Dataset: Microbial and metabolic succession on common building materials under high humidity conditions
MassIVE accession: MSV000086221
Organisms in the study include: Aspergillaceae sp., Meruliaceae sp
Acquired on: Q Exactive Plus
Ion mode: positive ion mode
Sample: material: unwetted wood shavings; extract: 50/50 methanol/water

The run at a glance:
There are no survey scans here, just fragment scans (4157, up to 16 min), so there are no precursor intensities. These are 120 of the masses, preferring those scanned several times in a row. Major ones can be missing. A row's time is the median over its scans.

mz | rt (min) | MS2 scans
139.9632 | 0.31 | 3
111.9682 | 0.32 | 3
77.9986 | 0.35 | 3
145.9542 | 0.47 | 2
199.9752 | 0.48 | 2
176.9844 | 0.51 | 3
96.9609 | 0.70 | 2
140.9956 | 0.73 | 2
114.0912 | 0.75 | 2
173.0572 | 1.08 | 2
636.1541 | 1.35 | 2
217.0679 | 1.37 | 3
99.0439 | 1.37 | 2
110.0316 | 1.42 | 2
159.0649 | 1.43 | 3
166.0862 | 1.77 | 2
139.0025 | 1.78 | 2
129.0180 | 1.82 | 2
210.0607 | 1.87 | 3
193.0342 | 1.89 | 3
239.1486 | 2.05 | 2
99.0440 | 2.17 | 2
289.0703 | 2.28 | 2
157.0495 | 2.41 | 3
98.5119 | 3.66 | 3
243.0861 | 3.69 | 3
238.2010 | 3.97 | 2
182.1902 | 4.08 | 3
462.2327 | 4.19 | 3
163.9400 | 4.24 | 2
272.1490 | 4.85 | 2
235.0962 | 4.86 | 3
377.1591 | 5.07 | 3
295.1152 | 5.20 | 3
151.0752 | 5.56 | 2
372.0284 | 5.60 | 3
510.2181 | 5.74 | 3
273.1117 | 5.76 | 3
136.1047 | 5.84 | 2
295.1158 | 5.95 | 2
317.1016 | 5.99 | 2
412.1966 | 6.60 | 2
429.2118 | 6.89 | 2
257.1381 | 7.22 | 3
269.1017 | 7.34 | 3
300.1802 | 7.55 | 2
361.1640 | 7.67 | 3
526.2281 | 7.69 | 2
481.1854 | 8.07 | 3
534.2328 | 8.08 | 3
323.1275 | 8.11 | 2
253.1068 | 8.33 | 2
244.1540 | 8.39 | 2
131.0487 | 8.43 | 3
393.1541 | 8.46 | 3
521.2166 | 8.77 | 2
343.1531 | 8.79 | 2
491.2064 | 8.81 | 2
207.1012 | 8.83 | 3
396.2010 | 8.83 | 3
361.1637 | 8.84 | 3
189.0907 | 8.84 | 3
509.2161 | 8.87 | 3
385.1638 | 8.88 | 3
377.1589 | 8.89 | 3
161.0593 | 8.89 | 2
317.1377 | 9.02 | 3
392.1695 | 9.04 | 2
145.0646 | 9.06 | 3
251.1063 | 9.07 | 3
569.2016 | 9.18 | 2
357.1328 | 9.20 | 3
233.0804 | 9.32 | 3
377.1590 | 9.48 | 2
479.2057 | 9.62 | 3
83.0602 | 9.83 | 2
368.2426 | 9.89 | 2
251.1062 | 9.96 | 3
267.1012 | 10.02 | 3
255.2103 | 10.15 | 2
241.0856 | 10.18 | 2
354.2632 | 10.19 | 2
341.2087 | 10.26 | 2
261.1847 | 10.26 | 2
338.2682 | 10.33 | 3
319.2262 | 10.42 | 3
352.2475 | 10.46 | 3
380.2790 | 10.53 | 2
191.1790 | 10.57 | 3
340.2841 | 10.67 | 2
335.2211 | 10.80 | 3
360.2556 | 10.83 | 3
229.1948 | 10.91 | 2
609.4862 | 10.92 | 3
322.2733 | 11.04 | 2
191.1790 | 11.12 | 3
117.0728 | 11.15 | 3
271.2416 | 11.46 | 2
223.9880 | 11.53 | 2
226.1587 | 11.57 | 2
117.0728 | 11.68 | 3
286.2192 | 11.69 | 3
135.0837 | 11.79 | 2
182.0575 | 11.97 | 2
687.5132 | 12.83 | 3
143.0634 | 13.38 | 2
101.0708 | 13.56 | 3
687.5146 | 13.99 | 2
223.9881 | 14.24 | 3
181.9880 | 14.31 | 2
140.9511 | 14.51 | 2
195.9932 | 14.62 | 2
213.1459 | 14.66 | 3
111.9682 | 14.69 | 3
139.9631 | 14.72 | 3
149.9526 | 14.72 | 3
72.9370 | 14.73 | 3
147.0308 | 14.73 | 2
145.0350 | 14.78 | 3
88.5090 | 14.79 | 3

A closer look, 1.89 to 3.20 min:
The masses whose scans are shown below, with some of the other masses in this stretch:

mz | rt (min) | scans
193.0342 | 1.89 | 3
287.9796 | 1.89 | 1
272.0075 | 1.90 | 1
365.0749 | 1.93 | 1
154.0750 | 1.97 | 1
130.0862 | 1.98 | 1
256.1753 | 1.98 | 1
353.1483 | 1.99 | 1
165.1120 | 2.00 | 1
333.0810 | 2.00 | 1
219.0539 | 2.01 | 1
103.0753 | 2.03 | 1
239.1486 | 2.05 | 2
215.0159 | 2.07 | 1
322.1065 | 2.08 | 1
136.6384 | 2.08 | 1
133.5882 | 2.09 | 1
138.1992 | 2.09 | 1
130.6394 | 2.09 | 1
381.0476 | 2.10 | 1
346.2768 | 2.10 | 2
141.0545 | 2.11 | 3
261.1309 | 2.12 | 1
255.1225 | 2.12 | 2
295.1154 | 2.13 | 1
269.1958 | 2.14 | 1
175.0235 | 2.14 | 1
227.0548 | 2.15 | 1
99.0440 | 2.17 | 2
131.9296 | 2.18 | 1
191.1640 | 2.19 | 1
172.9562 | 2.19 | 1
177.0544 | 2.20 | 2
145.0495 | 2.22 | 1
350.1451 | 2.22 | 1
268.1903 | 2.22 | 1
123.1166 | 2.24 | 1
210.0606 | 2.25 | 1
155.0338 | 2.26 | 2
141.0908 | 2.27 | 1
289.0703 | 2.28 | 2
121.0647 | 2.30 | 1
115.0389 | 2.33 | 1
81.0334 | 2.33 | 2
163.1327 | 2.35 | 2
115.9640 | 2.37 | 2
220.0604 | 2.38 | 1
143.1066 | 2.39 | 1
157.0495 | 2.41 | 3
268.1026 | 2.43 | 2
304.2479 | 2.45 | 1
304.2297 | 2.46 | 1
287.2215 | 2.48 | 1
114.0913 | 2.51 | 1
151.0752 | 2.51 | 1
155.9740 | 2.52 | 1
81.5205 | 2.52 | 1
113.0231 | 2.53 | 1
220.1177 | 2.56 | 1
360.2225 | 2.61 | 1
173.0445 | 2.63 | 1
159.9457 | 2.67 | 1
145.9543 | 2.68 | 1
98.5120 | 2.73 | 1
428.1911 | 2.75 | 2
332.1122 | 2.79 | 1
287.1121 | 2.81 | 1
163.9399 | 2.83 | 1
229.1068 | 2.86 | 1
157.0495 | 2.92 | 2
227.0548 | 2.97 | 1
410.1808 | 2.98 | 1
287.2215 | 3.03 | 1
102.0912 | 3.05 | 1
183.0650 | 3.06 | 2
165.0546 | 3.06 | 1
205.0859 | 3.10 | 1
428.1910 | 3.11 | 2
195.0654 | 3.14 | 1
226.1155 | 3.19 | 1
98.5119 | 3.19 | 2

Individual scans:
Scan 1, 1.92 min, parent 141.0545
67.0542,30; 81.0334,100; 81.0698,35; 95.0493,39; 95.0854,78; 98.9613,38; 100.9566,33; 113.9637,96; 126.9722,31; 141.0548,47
C7H9O3+; most likely C7H8O3 as [M+H]+. No structure assigned. Much of the strong signal is not assigned to this ion.

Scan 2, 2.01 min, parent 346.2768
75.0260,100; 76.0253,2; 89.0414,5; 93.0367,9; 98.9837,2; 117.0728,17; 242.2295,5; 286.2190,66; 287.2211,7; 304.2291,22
Ranked ion formulas (unconfirmed): C19H40NO2S+ 0.25. Losses from the precursor: C3H6 to 304.2291.

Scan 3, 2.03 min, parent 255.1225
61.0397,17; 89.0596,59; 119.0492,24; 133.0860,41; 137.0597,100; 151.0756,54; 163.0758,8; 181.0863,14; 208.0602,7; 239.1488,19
C13H19O5+; most likely C13H18O5 as [M+H]+. No structure assigned.
Peak assignments: 181.0863 C10H13O3+ (C3H6O2 lost); 163.0758 C10H11O2+ (C3H8O3 lost); 151.0756 C9H11O2+; 137.0597 C8H9O2+; 133.0860 C6H13O3+; 119.0492 C8H7O+; 89.0596 C4H9O2+

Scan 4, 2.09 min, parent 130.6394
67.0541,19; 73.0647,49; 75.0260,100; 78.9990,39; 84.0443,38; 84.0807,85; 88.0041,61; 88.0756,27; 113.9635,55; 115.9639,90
Not annotated.

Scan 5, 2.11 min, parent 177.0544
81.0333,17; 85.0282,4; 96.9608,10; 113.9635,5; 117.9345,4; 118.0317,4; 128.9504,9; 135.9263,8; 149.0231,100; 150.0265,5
Tentatively Monoethyl phthalate, CCOC(=O)c1ccccc1C(=O)O (C10H10O4, [M+H-H2O]+).
Peak assignments: 149.0231 C8H5O3+ (C2H4 lost); 85.0282 C4H5O2+ (C6H4O lost); 81.0333 C5H5O+ (C5H4O2 lost)
Chance of each structure for C10H10O4 [M+H-H2O]+: 0.50 Monoethyl phthalate, CCOC(=O)c1ccccc1C(=O)O; 0.50 something else

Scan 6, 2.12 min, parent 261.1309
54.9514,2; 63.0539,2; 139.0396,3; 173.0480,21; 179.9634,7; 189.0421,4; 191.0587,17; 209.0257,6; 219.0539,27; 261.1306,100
Composition C10H22NaO6+; not identified further. Another ion of the same compound would help confirm this.

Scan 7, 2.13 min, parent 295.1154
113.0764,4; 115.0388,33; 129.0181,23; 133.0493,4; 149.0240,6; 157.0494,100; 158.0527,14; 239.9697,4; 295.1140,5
Ranked ion formulas (unconfirmed): C13H18F3O4+ 0.10. Low-mass fragments fit 157.0494 C7H9O4+, 129.0181 C5H5O4+, 115.0388 C5H7O3+.

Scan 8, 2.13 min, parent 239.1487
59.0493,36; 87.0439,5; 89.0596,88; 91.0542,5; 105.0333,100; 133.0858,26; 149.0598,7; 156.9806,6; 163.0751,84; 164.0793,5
Tentatively pentaethylene glycol, OCCOCCOCCOCCOCCO (C10H22O6, [M+H]+).
Peak assignments: 133.0858 C6H13O3+; 105.0333 C7H5O+; 91.0542 C7H7+; 89.0596 C4H9O2+; 87.0439 C4H7O2+; 59.0493 C3H7O+
Chance of each structure for C10H22O6 [M+H]+: 0.53 pentaethylene glycol, OCCOCCOCCOCCOCCO; 0.47 something else

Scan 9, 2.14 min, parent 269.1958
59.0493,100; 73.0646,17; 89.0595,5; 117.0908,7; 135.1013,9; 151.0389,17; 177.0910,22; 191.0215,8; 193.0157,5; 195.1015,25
Tentatively Diglyme, COCCOCCOC (C6H14O3, [2M+H]+). Class: Organooxygen compounds. Another ion of the same compound would help confirm this.
Peak assignments: 135.1013 C6H15O3+; 117.0908 C6H13O2+; 89.0595 C4H9O2+; 73.0646 C4H9O+; 59.0493 C3H7O+

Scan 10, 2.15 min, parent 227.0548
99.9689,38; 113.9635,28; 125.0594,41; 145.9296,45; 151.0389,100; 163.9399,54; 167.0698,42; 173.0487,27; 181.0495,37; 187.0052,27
Composition C10H11O6+; not identified further. Much of the strong signal is not assigned to this ion.

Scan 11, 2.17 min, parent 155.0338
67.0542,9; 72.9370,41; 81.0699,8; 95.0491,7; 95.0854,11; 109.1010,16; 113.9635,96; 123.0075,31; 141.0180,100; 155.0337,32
Composition C7H7O4+; not identified further. Much of the strong signal is not assigned to this ion.

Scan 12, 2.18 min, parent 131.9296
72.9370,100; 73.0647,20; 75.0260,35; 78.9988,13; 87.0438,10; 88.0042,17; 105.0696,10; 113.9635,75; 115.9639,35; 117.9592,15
Likely inorganic or metal-containing ion.

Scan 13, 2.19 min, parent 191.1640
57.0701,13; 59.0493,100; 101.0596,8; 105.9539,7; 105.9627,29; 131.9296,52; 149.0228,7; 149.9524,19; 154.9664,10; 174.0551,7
C10H23O3+; most likely C10H22O3 as [M+H]+. No structure assigned. Class: Organooxygen compounds.
Peak assignments: 101.0596 C5H9O2+; 59.0493 C3H7O+; 57.0701 C4H9+
Chance of each structure for C10H22O3 [M+H]+: 0.18 1-(1-butoxypropan-2-yloxy)propan-2-ol, CCCCOCC(C)OCC(C)O; 0.05 2-(2-butoxypropoxy)propan-1-ol, CCCCOC(C)COC(C)CO; 0.77 something else

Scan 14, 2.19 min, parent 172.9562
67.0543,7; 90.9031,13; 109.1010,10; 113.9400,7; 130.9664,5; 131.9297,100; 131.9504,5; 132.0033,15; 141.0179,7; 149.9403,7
Likely inorganic or metal-containing ion.

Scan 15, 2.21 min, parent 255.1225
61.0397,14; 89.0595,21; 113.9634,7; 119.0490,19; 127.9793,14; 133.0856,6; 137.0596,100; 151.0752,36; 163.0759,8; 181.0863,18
C13H19O5+; most likely C13H18O5 as [M+H]+. No structure assigned.
Peak assignments: 181.0863 C10H13O3+ (C3H6O2 lost); 163.0759 C10H11O2+ (C3H8O3 lost); 151.0752 C9H11O2+; 137.0596 C8H9O2+; 133.0856 C6H13O3+; 119.0490 C8H7O+; 89.0595 C4H9O2+

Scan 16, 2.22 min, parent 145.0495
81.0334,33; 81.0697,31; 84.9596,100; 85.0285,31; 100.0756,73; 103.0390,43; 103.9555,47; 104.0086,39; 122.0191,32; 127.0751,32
Tentative composition C6H9O4+. Much of the strong signal is not assigned to this ion.

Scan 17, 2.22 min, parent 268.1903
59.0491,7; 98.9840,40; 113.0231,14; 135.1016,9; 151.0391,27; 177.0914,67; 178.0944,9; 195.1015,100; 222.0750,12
Composition C15H26NO3+; not identified further. Much of the strong signal is not assigned to this ion.

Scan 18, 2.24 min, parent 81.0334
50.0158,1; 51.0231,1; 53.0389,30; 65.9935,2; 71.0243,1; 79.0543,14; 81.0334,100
Composition C5H5O+; not identified further.
Peak assignments: 81.0334 C5H5O+ precursor; 53.0389 C4H5+ (CO lost); 51.0231 C4H3+ (CH2O lost)

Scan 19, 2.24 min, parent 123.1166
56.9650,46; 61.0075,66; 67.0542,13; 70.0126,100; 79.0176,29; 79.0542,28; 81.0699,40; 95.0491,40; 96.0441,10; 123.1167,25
Tentative composition C9H15+. May be an in-source fragment.

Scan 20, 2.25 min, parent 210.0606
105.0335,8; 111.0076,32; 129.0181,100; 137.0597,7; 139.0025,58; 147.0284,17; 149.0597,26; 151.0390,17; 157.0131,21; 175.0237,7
[M+NH4]+ of C6H8O7, probably Citric acid, O=C(O)CC(O)(CC(=O)O)C(=O)O. Class: Carboxylic acids and derivatives.
Peak assignments: 175.0237 C6H7O6+ (H2O + NH3 lost); 157.0131 C6H5O5+ (2 H2O + NH3 lost); 147.0284 C5H7O5+ (CH5NO2 lost); 129.0181 C5H5O4+; 111.0076 C5H3O3+
Chance of each structure for C6H8O7 [M+NH4]+: 0.79 Citric acid, O=C(O)CC(O)(CC(=O)O)C(=O)O; 0.21 something else

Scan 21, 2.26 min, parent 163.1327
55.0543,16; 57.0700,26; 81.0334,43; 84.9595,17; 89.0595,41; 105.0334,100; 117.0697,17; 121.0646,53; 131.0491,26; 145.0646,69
C8H19O3+; most likely C8H18O3 as [M+H]+. No structure assigned. Much of the strong signal is not assigned to this ion.

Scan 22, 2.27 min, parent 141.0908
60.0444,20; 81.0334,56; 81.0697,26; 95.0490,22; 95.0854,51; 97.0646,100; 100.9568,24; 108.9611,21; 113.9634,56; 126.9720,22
Composition C8H13O2+; not identified further.
Peak assignments: 97.0646 C6H9O+ (C2H4O lost); 95.0854 C7H11+ (CH2O2 lost); 95.0490 C6H7O+ (C2H6O lost); 81.0697 C6H9+ (C2H4O2 lost); 81.0334 C5H5O+ (C3H8O lost)

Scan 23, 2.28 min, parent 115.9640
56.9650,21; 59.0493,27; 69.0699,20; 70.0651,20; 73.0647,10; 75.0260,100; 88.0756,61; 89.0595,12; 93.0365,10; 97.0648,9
No annotation.

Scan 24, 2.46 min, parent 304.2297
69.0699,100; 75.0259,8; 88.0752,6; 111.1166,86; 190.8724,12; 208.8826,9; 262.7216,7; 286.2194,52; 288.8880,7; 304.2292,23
Ranked ion formulas (unconfirmed): C16H34NO2S+ 0.32. Losses from the precursor: H2O to 286.2194. Low-mass fragments fit 111.1166 C8H15+, 88.0752 C4H10NO+, 69.0699 C5H9+.

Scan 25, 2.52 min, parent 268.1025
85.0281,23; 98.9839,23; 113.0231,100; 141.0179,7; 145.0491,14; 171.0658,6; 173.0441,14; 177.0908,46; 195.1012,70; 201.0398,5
C9H18NO8+; most likely C9H14O8 as [M+NH4]+. No structure assigned.
Peak assignments: 201.0398 C8H9O6+; 173.0441 C7H9O5+; 171.0658 C8H11O4+; 145.0491 C6H9O4+; 141.0179 C6H5O4+; 113.0231 C5H5O3+; 85.0281 C4H5O2+

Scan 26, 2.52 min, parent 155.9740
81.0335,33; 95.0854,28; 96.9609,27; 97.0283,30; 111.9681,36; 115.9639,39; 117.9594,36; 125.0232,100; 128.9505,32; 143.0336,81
Unassigned.

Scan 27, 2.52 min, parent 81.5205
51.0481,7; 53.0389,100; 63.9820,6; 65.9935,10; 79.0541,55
No confident match or formula.

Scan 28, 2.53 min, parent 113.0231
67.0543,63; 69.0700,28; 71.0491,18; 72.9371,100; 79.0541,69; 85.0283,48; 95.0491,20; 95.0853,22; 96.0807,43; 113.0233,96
C5H5O3+; most likely C5H4O3 as [M+H]+. No structure assigned. Much of the strong signal is not assigned to this ion.

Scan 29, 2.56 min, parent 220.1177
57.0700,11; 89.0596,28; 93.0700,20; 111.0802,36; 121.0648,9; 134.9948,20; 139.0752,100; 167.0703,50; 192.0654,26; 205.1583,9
C9H18NO5+; most likely C9H14O5 as [M+NH4]+. No structure assigned.
Peak assignments: 167.0703 C9H11O3+ (2 H2O + NH3 lost); 139.0752 C8H11O2+; 121.0648 C8H9O+; 111.0802 C7H11O+; 93.0700 C7H9+; 89.0596 C4H9O2+; 57.0700 C4H9+

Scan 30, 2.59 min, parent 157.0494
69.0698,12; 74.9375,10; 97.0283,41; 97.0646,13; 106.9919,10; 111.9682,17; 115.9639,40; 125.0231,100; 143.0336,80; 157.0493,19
C7H9O4+; most likely C7H8O4 as [M+H]+. No structure assigned.
Peak assignments: 157.0493 C7H9O4+ precursor; 143.0336 C6H7O4+ (CH2 lost); 125.0231 C6H5O3+ (CH4O lost); 97.0283 C5H5O2+ (C2H4O2 lost); 69.0698 C5H9+ (C2O4 lost)

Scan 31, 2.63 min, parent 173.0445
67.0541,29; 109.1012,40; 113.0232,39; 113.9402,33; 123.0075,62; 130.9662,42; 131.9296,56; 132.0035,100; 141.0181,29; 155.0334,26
Composition C7H9O5+; not identified further. This scan alone may not settle the call. Much of the strong signal is not assigned to this ion.

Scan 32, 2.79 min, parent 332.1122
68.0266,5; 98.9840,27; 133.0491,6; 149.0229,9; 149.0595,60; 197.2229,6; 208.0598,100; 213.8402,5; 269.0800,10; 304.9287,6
Tentative composition C17H18NO6+.
Peak assignments: 269.0800 C16H13O4+ (CH5NO2 lost); 208.0598 C10H10NO4+; 149.0595 C9H9O2+; 149.0229 C8H5O3+; 133.0491 C5H9O4+

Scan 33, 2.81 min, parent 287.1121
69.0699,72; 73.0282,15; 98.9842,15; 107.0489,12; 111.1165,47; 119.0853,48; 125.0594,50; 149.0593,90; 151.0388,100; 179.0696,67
C13H19O7+; most likely C13H18O7 as [M+H]+. No structure assigned.
Peak assignments: 179.0696 C10H11O3+; 151.0388 C8H7O3+; 149.0593 C9H9O2+; 125.0594 C7H9O2+; 119.0853 C9H11+; 111.1165 C8H15+; 107.0489 C7H7O+; 73.0282 C3H5O2+; 69.0699 C5H9+

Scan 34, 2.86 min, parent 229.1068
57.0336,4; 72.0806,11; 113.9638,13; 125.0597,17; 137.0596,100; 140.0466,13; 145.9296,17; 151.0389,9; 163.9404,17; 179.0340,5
C11H17O5+; most likely C11H16O5 as [M+H]+. No structure assigned.
Peak assignments: 151.0389 C8H7O3+; 140.0466 C7H8O3+•; 137.0596 C8H9O2+ (C3H8O3 lost); 125.0597 C7H9O2+; 57.0336 C3H5O+

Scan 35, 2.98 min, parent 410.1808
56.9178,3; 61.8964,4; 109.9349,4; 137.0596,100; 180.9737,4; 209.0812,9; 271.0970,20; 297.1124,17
Tentative composition C20H28NO8+.
Peak assignments: 297.1124 C18H17O4+; 209.0812 C11H13O4+; 137.0596 C8H9O2+
Chance of each structure for C20H24O8 [M+NH4]+: 0.12 Massoniresinol, COc1cc(CC2(O)COC(c3ccc(O)c(OC)c3)C2(O)CO)ccc1O; 0.88 something else

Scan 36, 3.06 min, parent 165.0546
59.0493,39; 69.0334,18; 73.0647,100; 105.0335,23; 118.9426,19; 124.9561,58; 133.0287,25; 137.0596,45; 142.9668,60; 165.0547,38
Tentative composition C9H9O3+.

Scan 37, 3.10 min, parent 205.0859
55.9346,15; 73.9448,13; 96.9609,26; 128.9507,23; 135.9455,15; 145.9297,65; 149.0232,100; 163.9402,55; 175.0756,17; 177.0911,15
Tentative composition C12H13O3+. Much of the strong signal is not assigned to this ion.

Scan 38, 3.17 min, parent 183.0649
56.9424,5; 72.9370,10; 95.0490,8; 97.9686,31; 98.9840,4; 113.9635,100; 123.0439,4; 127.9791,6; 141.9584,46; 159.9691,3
C9H11O4+; most likely C9H10O4 as [M+H]+. No structure assigned. Much of the strong signal is not assigned to this ion.

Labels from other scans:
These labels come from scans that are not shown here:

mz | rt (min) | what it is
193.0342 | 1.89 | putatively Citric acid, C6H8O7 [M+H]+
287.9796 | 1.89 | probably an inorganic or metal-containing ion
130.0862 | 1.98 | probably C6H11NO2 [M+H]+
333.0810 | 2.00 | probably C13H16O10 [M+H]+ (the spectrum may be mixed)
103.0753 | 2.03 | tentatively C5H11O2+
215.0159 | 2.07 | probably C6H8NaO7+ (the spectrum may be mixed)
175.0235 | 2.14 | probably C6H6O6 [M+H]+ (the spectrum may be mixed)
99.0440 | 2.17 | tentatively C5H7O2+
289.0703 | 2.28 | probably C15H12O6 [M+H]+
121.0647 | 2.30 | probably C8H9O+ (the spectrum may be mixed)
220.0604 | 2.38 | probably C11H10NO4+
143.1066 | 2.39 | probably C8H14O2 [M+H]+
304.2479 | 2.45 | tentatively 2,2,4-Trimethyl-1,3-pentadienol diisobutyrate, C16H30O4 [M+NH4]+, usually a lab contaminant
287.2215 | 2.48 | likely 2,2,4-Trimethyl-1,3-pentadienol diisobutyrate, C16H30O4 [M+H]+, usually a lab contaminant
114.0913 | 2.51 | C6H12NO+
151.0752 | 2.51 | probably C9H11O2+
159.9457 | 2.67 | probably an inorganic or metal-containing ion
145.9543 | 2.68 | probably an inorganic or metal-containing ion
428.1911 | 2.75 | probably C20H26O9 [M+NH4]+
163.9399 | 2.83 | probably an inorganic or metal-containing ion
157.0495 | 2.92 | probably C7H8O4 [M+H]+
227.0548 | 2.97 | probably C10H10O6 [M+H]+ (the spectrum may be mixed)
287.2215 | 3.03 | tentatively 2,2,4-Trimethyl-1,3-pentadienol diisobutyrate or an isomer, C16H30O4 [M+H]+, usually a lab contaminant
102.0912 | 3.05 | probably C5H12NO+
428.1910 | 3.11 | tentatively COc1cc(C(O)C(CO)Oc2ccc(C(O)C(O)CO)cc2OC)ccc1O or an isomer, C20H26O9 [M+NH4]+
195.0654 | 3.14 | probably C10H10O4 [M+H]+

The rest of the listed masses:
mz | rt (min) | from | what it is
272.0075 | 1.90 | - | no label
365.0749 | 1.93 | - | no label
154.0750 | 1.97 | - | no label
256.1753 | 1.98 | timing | probably [M+NH4]+ of the molecule that gives 239.1486 (tentatively pentaethylene glycol), usually a lab contaminant
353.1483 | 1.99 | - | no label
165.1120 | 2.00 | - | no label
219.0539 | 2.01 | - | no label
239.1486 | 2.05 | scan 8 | tentatively pentaethylene glycol, C10H22O6 [M+H]+, usually a lab contaminant
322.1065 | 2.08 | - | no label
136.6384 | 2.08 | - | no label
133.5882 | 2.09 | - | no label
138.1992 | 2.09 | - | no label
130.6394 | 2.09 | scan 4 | no label
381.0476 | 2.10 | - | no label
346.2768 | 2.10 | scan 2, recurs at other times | no label (perhaps background, or a peak's tail)
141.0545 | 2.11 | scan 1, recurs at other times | probably C7H8O3 [M+H]+ (the spectrum may be mixed) (perhaps background, or a peak's tail)
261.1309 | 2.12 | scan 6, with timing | probably [M+Na]+ of the molecule that gives 239.1486 (tentatively pentaethylene glycol), usually a lab contaminant
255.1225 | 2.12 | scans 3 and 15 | probably C13H18O5 [M+H]+
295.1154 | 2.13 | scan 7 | no label
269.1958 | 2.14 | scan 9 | tentatively Diglyme, C6H14O3 [2M+H]+, usually a lab contaminant
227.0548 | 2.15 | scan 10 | probably C10H11O6+ (the spectrum may be mixed)
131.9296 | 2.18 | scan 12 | probably an inorganic or metal-containing ion
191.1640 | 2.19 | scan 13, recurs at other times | probably C10H22O3 [M+H]+ (perhaps background, or a peak's tail)
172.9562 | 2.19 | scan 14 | probably an inorganic or metal-containing ion
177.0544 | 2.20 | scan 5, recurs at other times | tentatively Monoethyl phthalate, C10H10O4 [M+H-H2O]+, usually a lab contaminant (perhaps background, or a peak's tail)
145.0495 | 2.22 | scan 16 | tentatively C6H9O4+ (the spectrum may be mixed)
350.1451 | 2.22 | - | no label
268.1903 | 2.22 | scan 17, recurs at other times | probably C15H26NO3+ (the spectrum may be mixed) (perhaps background, or a peak's tail)
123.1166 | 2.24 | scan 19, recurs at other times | tentatively C9H15+ (perhaps background, or a peak's tail)
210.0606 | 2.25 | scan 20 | likely Citric acid, C6H8O7 [M+NH4]+
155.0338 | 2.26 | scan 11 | probably C7H7O4+ (the spectrum may be mixed)
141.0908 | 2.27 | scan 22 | C8H13O2+
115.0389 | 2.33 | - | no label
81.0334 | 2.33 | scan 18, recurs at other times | C5H5O+ (perhaps background, or a peak's tail)
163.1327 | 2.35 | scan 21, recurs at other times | probably C8H18O3 [M+H]+ (the spectrum may be mixed) (perhaps background, or a peak's tail)
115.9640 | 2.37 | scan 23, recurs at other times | no label (perhaps background, or a peak's tail)
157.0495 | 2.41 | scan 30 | probably C7H8O4 [M+H]+
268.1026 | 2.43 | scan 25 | probably C9H14O8 [M+NH4]+
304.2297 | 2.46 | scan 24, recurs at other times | no label (perhaps background, or a peak's tail)
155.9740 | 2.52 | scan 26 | no label
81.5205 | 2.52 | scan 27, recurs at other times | no label (perhaps background, or a peak's tail)
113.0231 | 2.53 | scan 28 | probably C5H4O3 [M+H]+ (the spectrum may be mixed)
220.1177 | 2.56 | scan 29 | probably C9H14O5 [M+NH4]+
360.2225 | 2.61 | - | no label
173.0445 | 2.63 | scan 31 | probably C7H9O5+ (the spectrum may be mixed)
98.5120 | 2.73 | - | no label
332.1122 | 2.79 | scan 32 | tentatively C17H18NO6+
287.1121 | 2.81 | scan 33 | probably C13H18O7 [M+H]+
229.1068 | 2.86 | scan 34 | probably C11H16O5 [M+H]+
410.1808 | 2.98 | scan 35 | tentatively C20H28NO8+
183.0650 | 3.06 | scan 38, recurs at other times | probably C9H10O4 [M+H]+ (the spectrum may be mixed) (perhaps background, or a peak's tail)
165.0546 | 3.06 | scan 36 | tentatively C9H9O3+
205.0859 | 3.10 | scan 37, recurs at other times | tentatively C12H13O3+ (the spectrum may be mixed) (perhaps background, or a peak's tail)
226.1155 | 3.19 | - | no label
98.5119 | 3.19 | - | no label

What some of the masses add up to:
- At 2.05 min, 3 masses probably come from one molecule, tentatively pentaethylene glycol (C10H22O6), usually a lab contaminant: 239.1486 [M+H]+, 261.1309 [M+Na]+ and 256.1753 [M+NH4]+.